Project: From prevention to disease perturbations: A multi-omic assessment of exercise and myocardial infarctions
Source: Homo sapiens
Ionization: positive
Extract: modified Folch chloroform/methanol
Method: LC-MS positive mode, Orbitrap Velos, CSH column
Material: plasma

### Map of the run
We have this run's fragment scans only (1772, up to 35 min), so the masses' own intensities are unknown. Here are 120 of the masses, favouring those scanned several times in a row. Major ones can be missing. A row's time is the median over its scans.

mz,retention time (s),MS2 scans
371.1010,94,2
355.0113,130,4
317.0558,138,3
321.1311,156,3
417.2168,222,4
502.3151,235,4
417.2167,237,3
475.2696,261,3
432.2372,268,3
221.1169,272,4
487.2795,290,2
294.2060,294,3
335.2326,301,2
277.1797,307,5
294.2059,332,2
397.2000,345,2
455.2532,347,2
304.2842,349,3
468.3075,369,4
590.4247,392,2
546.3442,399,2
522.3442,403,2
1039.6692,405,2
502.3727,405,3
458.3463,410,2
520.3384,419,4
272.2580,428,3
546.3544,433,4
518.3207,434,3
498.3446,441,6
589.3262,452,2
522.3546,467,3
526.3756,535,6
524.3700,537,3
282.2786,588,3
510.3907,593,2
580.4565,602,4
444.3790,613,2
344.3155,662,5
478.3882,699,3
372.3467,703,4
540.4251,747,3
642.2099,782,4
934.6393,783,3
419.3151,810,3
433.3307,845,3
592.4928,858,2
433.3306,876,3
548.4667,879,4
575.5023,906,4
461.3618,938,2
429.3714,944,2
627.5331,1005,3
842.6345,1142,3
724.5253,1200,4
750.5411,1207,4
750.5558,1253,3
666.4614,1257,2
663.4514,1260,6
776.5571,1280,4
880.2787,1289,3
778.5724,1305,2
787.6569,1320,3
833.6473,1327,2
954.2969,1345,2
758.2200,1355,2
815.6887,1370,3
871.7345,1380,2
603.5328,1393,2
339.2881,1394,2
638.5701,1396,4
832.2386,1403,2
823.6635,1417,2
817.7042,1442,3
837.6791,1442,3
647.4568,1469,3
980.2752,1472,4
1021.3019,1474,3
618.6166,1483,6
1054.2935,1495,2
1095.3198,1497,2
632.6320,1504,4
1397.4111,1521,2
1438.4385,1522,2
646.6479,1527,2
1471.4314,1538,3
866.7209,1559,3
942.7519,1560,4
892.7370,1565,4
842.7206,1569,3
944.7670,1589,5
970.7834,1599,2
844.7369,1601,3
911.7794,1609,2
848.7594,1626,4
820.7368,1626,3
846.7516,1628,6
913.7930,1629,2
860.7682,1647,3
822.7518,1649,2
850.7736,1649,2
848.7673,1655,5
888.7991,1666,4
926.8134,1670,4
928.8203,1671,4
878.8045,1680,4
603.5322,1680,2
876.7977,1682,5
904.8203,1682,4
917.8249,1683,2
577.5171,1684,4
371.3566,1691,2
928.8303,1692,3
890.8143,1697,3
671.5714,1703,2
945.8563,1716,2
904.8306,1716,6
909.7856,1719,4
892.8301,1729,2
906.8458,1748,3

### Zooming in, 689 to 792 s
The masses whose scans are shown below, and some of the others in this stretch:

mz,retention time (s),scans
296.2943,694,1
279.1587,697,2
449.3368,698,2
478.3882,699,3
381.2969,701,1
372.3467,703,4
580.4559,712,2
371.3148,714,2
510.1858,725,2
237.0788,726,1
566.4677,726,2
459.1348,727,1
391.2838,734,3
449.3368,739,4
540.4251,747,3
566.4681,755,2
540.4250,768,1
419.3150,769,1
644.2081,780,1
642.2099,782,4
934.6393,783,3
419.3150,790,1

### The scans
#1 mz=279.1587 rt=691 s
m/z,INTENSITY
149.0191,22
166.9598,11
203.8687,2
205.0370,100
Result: Best ion formula, uncertain: C16H23O4+. A better scan would help confirm this. Some main peaks are unassigned, so the spectrum may be mixed.

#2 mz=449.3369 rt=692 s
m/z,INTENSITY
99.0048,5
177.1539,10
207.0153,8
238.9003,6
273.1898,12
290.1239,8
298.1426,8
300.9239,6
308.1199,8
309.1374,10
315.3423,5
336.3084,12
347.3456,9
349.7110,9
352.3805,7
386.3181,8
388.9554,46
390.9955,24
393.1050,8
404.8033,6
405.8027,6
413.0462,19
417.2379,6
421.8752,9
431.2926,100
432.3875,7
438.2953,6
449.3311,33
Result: Best ion formula, uncertain: C26H45N2O4+. A better scan would help confirm this. Some main peaks are unassigned, so the spectrum may be mixed.

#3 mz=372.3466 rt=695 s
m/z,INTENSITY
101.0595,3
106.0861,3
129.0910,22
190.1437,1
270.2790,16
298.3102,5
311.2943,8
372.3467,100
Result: Best ion formula, uncertain: C22H46NO3+. A better scan would help confirm this. Confidence 0.74.

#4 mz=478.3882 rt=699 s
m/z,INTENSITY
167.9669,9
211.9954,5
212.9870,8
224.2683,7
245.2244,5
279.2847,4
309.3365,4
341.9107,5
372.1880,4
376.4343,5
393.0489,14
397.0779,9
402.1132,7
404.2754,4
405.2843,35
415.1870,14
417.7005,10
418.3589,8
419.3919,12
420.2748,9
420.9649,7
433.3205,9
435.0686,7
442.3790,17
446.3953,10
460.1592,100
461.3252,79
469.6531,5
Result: Composition C29H52NO4+; not identified further. A better scan would help confirm this. Some main peaks are unassigned, so the spectrum may be mixed.

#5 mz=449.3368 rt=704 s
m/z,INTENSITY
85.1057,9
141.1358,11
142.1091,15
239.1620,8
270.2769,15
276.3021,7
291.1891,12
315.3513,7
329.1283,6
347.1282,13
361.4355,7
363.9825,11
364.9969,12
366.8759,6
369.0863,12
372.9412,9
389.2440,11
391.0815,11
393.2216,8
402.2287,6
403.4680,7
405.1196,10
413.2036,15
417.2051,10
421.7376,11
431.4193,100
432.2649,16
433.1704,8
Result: Best ion formula, uncertain: C26H45N2O4+. A better scan would help confirm this. Some main peaks are unassigned, so the spectrum may be mixed.

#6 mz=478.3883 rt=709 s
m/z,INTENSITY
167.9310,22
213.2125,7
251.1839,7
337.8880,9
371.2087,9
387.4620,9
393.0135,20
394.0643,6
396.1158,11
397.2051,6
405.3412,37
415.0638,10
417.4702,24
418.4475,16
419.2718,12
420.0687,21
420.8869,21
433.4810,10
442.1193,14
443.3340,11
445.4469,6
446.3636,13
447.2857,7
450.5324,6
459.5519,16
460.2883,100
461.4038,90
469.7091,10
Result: Neutral losses: CH4O to 446.3636. Best ion formula, uncertain: C29H52NO4+. A better scan would help confirm this. Some main peaks are unassigned, so the spectrum may be mixed.

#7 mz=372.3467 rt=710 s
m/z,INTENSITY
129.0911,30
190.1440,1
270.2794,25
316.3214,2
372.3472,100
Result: Best ion formula, uncertain: C22H46NO3+. A better scan would help confirm this. Confidence 0.77.

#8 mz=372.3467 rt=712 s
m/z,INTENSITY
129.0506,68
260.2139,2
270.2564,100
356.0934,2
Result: Best ion formula, uncertain: C22H46NO3+. A better scan would help confirm this.

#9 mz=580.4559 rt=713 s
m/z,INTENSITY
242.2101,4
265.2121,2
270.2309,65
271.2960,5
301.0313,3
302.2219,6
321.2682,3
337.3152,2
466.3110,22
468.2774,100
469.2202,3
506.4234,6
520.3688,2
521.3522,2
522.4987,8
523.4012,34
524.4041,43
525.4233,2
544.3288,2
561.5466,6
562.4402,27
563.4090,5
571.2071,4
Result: Composition C34H62NO6+; not identified further. A better scan would help confirm this. Some main peaks are unassigned, so the spectrum may be mixed.

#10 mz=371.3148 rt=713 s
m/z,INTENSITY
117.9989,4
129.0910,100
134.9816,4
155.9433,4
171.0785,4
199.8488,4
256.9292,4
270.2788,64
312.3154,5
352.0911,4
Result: Best ion formula, uncertain: C22H43O4+. Confidence 0.69.

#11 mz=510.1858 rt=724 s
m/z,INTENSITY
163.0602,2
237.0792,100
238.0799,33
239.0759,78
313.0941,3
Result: Tentative formulas, best first: C26H28N3O8+ 0.34.

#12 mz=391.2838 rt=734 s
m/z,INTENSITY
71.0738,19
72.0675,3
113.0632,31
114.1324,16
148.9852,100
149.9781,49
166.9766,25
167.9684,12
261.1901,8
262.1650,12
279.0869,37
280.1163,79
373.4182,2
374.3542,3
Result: Composition C24H39O4+; not identified further. A better scan would help confirm this. Some main peaks are unassigned, so the spectrum may be mixed.

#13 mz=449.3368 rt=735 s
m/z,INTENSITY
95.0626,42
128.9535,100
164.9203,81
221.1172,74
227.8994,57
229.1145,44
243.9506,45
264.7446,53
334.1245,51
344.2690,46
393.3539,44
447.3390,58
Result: Best ion formula, uncertain: C26H45N2O4+. A better scan would help confirm this.

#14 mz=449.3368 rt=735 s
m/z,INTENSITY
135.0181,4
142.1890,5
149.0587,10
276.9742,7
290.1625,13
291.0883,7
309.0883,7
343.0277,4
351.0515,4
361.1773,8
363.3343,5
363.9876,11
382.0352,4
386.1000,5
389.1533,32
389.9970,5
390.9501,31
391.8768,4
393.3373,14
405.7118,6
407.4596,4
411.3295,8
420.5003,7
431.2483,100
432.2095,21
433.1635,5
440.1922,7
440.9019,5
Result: Best ion formula, uncertain: C26H45N2O4+. A better scan would help confirm this. Some main peaks are unassigned, so the spectrum may be mixed.

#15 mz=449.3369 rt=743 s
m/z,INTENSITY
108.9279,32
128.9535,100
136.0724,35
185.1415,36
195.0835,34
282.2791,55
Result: Best ion formula, uncertain: C26H45N2O4+. A better scan would help confirm this.

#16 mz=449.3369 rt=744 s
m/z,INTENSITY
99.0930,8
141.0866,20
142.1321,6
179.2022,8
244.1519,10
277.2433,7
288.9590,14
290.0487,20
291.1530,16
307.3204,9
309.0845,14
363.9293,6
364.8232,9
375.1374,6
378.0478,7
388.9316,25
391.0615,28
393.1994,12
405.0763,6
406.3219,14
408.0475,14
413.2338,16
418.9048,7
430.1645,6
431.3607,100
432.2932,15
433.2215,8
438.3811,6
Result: Best ion formula, uncertain: C26H45N2O4+. A better scan would help confirm this. Some main peaks are unassigned, so the spectrum may be mixed.

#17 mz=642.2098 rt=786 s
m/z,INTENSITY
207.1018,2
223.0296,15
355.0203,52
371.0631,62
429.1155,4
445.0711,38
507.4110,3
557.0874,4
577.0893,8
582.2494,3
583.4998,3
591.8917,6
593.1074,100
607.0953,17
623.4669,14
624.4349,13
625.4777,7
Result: Reads as siloxane background ion. A better scan would help confirm this. Confidence 0.93.

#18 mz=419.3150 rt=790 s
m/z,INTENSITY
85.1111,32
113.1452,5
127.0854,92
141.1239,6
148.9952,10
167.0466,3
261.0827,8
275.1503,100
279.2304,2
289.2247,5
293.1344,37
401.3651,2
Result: Best ion formula, uncertain: C26H43O4+. A better scan would help confirm this. Some main peaks are unassigned, so the spectrum may be mixed.

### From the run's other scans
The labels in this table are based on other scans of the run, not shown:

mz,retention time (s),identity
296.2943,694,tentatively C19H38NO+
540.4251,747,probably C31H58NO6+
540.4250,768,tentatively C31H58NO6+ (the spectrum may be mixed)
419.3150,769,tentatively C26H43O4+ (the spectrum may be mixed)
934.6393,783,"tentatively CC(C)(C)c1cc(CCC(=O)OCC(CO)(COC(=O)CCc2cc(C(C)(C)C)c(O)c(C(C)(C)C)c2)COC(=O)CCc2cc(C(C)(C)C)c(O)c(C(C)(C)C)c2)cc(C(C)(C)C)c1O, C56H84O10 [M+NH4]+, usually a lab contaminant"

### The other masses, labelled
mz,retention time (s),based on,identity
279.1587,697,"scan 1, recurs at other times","tentatively C16H23O4+ (the spectrum may be mixed) (perhaps background, or a peak's tail)"
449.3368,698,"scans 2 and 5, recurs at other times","tentatively C26H45N2O4+ (the spectrum may be mixed) (perhaps background, or a peak's tail)"
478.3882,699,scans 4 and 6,probably C29H52NO4+ (the spectrum may be mixed)
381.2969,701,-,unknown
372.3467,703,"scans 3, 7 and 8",tentatively C22H46NO3+
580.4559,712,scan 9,probably C34H62NO6+ (the spectrum may be mixed)
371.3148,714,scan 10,tentatively C22H43O4+
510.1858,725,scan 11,unknown
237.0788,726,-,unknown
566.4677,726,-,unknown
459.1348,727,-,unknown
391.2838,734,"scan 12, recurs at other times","probably C24H39O4+ (the spectrum may be mixed) (perhaps background, or a peak's tail)"
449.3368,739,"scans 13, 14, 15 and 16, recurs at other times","tentatively C26H45N2O4+ (perhaps background, or a peak's tail)"
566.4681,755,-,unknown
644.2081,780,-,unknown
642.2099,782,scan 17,probably a siloxane background ion
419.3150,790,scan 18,tentatively C26H43O4+ (the spectrum may be mixed)